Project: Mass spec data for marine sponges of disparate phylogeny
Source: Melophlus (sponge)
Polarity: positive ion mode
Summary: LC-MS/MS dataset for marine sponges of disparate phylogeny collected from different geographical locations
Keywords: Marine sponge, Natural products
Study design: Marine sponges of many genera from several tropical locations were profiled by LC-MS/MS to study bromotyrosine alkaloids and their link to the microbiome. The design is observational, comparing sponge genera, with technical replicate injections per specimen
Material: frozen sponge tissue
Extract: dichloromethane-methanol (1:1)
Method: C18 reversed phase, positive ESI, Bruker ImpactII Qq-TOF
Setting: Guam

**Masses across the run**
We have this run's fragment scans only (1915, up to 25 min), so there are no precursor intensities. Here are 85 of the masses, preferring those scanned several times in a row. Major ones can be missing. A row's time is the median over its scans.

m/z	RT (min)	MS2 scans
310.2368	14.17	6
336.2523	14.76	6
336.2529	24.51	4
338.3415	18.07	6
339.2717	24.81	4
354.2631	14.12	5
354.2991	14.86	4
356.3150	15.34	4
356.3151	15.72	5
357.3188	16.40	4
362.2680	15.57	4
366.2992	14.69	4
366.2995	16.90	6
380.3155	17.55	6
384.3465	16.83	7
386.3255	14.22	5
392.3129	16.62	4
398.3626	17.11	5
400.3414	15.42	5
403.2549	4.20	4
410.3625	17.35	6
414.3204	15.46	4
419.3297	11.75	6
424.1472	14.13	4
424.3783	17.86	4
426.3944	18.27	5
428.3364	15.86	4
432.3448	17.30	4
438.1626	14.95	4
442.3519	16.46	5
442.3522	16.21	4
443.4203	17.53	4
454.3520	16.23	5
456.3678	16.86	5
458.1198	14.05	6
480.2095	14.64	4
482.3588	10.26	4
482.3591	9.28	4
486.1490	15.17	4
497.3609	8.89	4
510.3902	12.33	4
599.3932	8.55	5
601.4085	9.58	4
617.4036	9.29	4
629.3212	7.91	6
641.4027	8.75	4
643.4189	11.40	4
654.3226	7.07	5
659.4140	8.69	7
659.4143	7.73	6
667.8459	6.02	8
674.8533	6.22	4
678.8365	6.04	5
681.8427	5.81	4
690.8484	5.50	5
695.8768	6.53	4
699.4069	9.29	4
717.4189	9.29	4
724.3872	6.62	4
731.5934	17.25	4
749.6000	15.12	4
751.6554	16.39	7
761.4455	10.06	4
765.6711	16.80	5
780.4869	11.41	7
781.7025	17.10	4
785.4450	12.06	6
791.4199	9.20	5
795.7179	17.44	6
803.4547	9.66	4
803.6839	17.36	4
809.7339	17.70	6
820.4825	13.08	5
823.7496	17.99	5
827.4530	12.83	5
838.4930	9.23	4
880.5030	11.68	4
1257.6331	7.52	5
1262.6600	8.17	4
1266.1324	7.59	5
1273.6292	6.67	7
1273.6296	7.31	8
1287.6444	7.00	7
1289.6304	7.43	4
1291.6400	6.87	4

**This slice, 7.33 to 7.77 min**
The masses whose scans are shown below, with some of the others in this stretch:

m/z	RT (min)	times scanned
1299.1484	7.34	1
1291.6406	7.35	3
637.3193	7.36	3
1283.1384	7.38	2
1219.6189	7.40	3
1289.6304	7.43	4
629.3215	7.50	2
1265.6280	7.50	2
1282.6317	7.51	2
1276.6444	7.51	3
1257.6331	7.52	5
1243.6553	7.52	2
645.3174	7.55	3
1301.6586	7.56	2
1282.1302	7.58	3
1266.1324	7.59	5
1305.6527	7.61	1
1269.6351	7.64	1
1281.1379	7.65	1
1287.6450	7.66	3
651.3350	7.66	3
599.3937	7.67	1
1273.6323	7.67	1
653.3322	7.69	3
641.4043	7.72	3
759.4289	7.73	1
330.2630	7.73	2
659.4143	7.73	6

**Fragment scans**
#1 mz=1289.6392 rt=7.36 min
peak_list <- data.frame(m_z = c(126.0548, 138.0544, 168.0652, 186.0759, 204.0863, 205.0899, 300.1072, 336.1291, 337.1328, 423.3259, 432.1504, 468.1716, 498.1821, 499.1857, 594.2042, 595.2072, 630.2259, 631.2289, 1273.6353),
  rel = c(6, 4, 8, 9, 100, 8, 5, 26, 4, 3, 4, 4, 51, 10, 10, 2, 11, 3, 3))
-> Best ion formula, uncertain: C62H99N2O26+. The selected precursor is its M+2 isotope peak. Estimated probability 0.76.

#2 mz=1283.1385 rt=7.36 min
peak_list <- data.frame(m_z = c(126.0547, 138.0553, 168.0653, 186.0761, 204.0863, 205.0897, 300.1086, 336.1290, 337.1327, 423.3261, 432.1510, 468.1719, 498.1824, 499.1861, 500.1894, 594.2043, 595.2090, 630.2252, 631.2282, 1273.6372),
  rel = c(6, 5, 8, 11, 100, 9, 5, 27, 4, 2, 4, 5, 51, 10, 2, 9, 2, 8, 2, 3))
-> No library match. Formula: undetermined. Small ions: 168.0653 C8H10NO3+, 126.0547 C6H8NO2+.

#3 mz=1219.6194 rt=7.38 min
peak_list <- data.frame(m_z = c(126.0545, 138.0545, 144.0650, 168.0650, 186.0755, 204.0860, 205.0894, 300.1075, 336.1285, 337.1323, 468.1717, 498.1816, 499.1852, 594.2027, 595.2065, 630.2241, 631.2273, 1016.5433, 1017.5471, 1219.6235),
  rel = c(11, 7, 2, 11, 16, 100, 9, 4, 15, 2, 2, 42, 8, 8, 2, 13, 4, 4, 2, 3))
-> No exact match. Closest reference: Sarasinoside G, CC(=O)NC1C(OC2COC(OC3CCC4(C)C5=CCC6(C)C(C(C)CC(=O)C=C(C)C)CCC6(C)C5CCC4C3(C)C)C(OC3OC(COC4OCC(O)C(O)C4OC4OC(CO)C(O)C(O)C4O)C(O)C(O)C3NC(C)=O)C2O)OC(CO)C(O)C1O ([M+H]+ 1273.6688), shifted by -54.0470 (-C4H6). (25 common, 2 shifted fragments) Likely C58H94N2O25, observed as [M+H]+.
Annotated peaks:
126.0545 C6H8NO2+
138.0545 C7H8NO2+
144.0650 C6H10NO3+
168.0650 C8H10NO3+
186.0755 C8H12NO4+
204.0860 C8H14NO5+
300.1075 C13H18NO7+
336.1285 C13H22NO9+
1017.5471 C47H85O23+
1219.6235 C58H95N2O25+ precursor

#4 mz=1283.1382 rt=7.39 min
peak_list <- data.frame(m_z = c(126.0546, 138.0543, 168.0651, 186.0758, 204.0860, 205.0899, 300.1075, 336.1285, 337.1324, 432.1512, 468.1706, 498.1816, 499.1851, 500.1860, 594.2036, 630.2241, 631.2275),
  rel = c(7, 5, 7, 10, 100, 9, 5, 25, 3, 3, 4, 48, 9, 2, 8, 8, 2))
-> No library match. Formula: undetermined. Small ions: 168.0651 C8H10NO3+, 126.0546 C6H8NO2+.

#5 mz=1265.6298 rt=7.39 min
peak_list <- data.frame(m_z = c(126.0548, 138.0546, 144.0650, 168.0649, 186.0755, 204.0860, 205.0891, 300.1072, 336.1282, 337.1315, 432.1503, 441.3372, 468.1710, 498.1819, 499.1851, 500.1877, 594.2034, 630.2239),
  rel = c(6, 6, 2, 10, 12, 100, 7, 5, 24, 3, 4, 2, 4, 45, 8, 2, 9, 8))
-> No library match. Formula: undetermined. Small ions: 138.0546 C7H8NO2+, 126.0548 C6H8NO2+.

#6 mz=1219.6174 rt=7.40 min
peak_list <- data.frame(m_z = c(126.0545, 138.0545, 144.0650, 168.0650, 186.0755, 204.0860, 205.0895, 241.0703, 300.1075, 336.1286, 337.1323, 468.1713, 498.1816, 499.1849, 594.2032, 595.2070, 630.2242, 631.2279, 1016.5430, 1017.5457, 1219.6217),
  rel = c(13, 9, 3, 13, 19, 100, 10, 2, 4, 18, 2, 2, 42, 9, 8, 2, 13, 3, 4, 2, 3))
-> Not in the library, but it fragments like Sarasinoside G (CC(=O)NC1C(OC2COC(OC3CCC4(C)C5=CCC6(C)C(C(C)CC(=O)C=C(C)C)CCC6(C)C5CCC4C3(C)C)C(OC3OC(COC4OCC(O)C(O)C4OC4OC(CO)C(O)C(O)C4O)C(O)C(O)C3NC(C)=O)C2O)OC(CO)C(O)C1O) offset by -54.0470 = -C4H6. 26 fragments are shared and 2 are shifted. That gives C58H94N2O25 ([M+H]+).
Annotated peaks:
126.0545 C6H8NO2+
138.0545 C7H8NO2+
144.0650 C6H10NO3+
168.0650 C8H10NO3+
186.0755 C8H12NO4+
204.0860 C8H14NO5+
241.0703 C11H13O6+
300.1075 C13H18NO7+
336.1286 C13H22NO9+
1219.6217 C58H95N2O25+ precursor

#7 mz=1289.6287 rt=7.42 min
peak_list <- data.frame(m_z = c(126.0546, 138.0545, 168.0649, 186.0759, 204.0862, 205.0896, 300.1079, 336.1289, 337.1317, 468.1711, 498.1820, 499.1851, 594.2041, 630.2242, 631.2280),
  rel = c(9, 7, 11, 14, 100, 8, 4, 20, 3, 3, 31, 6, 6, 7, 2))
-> The ion is C61H97N2O27+. Estimated probability 0.93.
Annotated peaks:
126.0546 C6H8NO2+
138.0545 C7H8NO2+
168.0649 C8H10NO3+
186.0759 C8H12NO4+
204.0862 C8H14NO5+
300.1079 C13H18NO7+
336.1289 C13H22NO9+

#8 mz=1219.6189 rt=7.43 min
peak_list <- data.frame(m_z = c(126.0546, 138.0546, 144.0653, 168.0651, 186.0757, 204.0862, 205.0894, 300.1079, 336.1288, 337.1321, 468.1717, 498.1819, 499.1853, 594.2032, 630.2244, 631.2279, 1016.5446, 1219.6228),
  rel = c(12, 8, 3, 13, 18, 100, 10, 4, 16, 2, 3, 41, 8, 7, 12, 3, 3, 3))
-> Level 3: related to the [M+H]+ ion of Sarasinoside G, CC(=O)NC1C(OC2COC(OC3CCC4(C)C5=CCC6(C)C(C(C)CC(=O)C=C(C)C)CCC6(C)C5CCC4C3(C)C)C(OC3OC(COC4OCC(O)C(O)C4OC4OC(CO)C(O)C(O)C4O)C(O)C(O)C3NC(C)=O)C2O)OC(CO)C(O)C1O, with -C4H6 (-54.0470 Da). 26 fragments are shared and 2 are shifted. Ion C58H95N2O25+, neutral C58H94N2O25.
Annotated peaks:
126.0546 C6H8NO2+
138.0546 C7H8NO2+
144.0653 C6H10NO3+
168.0651 C8H10NO3+
186.0757 C8H12NO4+
204.0862 C8H14NO5+
300.1079 C13H18NO7+
336.1288 C13H22NO9+
1219.6228 C58H95N2O25+ precursor

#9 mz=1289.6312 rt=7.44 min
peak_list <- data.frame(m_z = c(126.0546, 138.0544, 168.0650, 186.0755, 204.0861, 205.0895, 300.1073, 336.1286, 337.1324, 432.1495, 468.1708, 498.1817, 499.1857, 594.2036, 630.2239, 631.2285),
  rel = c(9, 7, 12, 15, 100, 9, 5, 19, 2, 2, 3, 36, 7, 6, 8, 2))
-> The ion is C61H97N2O27+. Estimated probability 0.93.
Annotated peaks:
126.0546 C6H8NO2+
138.0544 C7H8NO2+
168.0650 C8H10NO3+
186.0755 C8H12NO4+
204.0861 C8H14NO5+
300.1073 C13H18NO7+
336.1286 C13H22NO9+

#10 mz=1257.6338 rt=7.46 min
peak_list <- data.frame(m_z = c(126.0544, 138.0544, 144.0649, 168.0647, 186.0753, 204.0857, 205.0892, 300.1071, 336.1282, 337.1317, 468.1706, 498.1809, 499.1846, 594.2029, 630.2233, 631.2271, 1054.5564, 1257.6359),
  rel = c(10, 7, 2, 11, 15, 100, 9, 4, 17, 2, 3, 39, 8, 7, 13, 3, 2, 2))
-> [M+H]+, C61H96N2O25, OC1C(COC2OCC(O)C(O)C2OC2OC(CO)C(O)C(O)C2O)OC(OC2C(OC3CCC4(C)C5=CCC6(C)C(CCC6C(C)CC(=O)C=C(C)C)C5=CCC4C3(C)C)OCC(OC3OC(CO)C(O)C(O)C3NC(C)=O)C2O)C(NC(C)=O)C1O, Sarasinoside B2/B3 [level 2] Stereochemistry is not determined. (Steroids and steroid derivatives).
Annotated peaks:
126.0544 C6H8NO2+
138.0544 C7H8NO2+
144.0649 C6H10NO3+
168.0647 C8H10NO3+
186.0753 C8H12NO4+
204.0857 C8H14NO5+
300.1071 C13H18NO7+
336.1282 C13H22NO9+
468.1706 C18H30NO13+
498.1809 C19H32NO14+
1054.5564 C53H84NO20+
1257.6359 C61H97N2O25+ precursor

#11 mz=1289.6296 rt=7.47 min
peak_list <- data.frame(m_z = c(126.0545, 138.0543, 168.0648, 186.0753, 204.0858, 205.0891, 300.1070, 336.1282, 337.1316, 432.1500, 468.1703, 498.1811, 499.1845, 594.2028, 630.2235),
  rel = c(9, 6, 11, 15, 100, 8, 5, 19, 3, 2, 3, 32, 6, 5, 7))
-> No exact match. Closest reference: Sarasinoside L, CC(=O)NC1C(OC2COC(OC3CCC4(C)C(CCC5=C6C(=O)CC(C(C)CC(=O)C=C(C)C)C6(C)CCC54O)C3(C)C)C(OC3OC(COC4OC(CO)C(O)C(O)C4OC4OC(CO)C(O)C(O)C4O)C(O)C(O)C3NC(C)=O)C2O)OC(CO)C(O)C1O ([M+H]+ 1319.6379), shifted by -30.0106 (-CH2O). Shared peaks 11, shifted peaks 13. So [M+H]+ of C61H96N2O27.
Annotated peaks:
126.0545 C6H8NO2+
138.0543 C7H8NO2+
168.0648 C8H10NO3+
186.0753 C8H12NO4+
204.0858 C8H14NO5+
300.1070 C13H18NO7+
336.1282 C13H22NO9+
432.1500 C18H26NO11+
468.1703 C18H30NO13+

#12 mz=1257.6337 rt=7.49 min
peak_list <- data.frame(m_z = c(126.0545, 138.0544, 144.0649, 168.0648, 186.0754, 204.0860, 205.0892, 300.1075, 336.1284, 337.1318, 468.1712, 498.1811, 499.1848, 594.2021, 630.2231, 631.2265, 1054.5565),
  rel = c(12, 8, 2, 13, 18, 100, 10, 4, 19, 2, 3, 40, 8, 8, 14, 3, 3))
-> Level 2: Sarasinoside B2/B3 | C61H96N2O25 | [M+H]+ | CC(=O)NC1C(OC2COC(OC3CCC4(C)C5=CCC6(C)C(CCC6C(C)CC(=O)C=C(C)C)C5=CCC4C3(C)C)C(OC3OC(COC4OCC(O)C(O)C4OC4OC(CO)C(O)C(O)C4O)C(O)C(O)C3NC(C)=O)C2O)OC(CO)C(O)C1O Stereochemistry is not determined.
Annotated peaks:
126.0545 C6H8NO2+
138.0544 C7H8NO2+
144.0649 C6H10NO3+
168.0648 C8H10NO3+
186.0754 C8H12NO4+
204.0860 C8H14NO5+
300.1075 C13H18NO7+
336.1284 C13H22NO9+
1054.5565 C53H84NO20+

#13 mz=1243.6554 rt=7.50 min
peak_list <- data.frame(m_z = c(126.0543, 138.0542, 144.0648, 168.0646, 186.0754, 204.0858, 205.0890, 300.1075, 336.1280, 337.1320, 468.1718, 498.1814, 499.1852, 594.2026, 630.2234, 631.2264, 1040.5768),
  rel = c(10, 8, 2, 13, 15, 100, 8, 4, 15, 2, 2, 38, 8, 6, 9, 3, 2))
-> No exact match. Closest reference: Sarasinoside G, CC(=O)NC1C(OC2COC(OC3CCC4(C)C5=CCC6(C)C(C(C)CC(=O)C=C(C)C)CCC6(C)C5CCC4C3(C)C)C(OC3OC(COC4OCC(O)C(O)C4OC4OC(CO)C(O)C(O)C4O)C(O)C(O)C3NC(C)=O)C2O)OC(CO)C(O)C1O ([M+H]+ 1273.6688), shifted by -30.0106 (-CH2O). 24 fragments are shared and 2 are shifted. Formula C61H98N2O24, [M+H]+.
Annotated peaks:
126.0543 C6H8NO2+
138.0542 C7H8NO2+
144.0648 C6H10NO3+
168.0646 C8H10NO3+
186.0754 C8H12NO4+
204.0858 C8H14NO5+
300.1075 C13H18NO7+
336.1280 C13H22NO9+
1040.5768 C53H86NO19+

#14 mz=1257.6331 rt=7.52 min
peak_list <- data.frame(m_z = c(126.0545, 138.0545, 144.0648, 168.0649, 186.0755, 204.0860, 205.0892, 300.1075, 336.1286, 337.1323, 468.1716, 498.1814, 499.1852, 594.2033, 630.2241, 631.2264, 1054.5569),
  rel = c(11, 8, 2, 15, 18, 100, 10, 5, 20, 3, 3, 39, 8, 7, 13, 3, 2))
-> Level 2: Sarasinoside B2/B3 | C61H96N2O25 | [M+H]+ | CC(=O)NC1C(OC2COC(OC3CCC4(C)C5=CCC6(C)C(CCC6C(C)CC(=O)C=C(C)C)C5=CCC4C3(C)C)C(OC3OC(COC4OCC(O)C(O)C4OC4OC(CO)C(O)C(O)C4O)C(O)C(O)C3NC(C)=O)C2O)OC(CO)C(O)C1O A positional isomer or stereoisomer could give the same spectrum. Belongs to Steroids and steroid derivatives.
Annotated peaks:
126.0545 C6H8NO2+
138.0545 C7H8NO2+
144.0648 C6H10NO3+
168.0649 C8H10NO3+
186.0755 C8H12NO4+
204.0860 C8H14NO5+
300.1075 C13H18NO7+
336.1286 C13H22NO9+
1054.5569 C53H84NO20+

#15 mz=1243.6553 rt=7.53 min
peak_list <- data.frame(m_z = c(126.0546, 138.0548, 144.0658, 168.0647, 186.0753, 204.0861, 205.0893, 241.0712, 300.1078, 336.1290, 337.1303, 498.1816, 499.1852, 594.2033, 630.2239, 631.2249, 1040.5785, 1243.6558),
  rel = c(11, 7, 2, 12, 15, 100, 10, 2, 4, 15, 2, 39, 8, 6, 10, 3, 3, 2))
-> The ion is C61H99N2O24+. Estimated probability 0.94.
Annotated peaks:
126.0546 C6H8NO2+
138.0548 C7H8NO2+
168.0647 C8H10NO3+
186.0753 C8H12NO4+
204.0861 C8H14NO5+
336.1290 C13H22NO9+
1243.6558 C61H99N2O24+ precursor

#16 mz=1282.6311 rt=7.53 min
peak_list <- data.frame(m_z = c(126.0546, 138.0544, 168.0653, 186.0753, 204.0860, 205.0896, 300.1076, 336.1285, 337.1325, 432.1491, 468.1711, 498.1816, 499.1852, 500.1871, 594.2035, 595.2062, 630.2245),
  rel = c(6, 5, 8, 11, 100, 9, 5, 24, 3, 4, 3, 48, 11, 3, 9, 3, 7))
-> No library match. Formula: undetermined. Small ions: 168.0653 C8H10NO3+, 126.0546 C6H8NO2+.

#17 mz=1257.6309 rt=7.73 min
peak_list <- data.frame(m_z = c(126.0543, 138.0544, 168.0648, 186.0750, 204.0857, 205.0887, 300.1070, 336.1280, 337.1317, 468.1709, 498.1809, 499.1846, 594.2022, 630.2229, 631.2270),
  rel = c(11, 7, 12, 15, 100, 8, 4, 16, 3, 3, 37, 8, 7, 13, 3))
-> C61H96N2O25, seen as [M+H]+. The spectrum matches Sarasinoside B2/B3, C1(O)C(O)COC(OCC2OC(OC3C(OC4CCC5(C)C6=CCC7(C)C(CCC7C(C)CC(=O)C=C(C)C)C6=CCC5C4(C)C)OCC(OC4OC(CO)C(O)C(O)C4NC(C)=O)C3O)C(NC(C)=O)C(O)C2O)C1OC1OC(CO)C(O)C(O)C1O (MSI level 2). Regioisomers cannot be ruled out by MS2. Belongs to Lipids and lipid-like molecules / Steroids and steroid derivatives.
Annotated peaks:
126.0543 C6H8NO2+
138.0544 C7H8NO2+
168.0648 C8H10NO3+
186.0750 C8H12NO4+
204.0857 C8H14NO5+
300.1070 C13H18NO7+
336.1280 C13H22NO9+
498.1809 C19H32NO14+

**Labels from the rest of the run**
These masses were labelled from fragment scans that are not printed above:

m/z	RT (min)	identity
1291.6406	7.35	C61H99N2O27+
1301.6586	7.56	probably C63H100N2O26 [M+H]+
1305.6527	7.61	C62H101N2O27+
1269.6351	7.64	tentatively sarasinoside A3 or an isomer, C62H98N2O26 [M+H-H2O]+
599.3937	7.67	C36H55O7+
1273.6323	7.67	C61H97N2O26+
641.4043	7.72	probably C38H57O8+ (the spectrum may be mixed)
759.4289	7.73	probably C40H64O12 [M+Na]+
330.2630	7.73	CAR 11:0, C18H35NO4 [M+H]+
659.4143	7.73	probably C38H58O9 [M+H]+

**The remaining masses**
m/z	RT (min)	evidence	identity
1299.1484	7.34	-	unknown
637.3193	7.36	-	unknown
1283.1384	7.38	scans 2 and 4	unknown
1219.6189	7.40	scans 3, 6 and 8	probably C58H94N2O25 [M+H]+
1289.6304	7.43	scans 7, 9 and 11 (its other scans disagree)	probably C61H96N2O27 [M+H]+
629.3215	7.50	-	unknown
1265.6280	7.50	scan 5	unknown
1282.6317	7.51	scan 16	unknown
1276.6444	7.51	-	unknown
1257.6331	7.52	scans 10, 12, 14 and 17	putatively Sarasinoside B2/B3 or an isomer, C61H96N2O25 [M+H]+
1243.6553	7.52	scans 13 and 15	probably C61H98N2O24 [M+H]+
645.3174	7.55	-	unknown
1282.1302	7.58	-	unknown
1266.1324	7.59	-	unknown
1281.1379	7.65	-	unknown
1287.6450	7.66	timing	probably [M+H]+ of the molecule that gives 1269.6351 (tentatively sarasinoside A3 or an isomer)
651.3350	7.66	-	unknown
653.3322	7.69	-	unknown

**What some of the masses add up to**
- At 7.64 min, 2 masses probably come from one molecule, tentatively sarasinoside A3 or an isomer (C62H98N2O26): 1269.6351 [M+H-H2O]+ and 1287.6450 [M+H]+.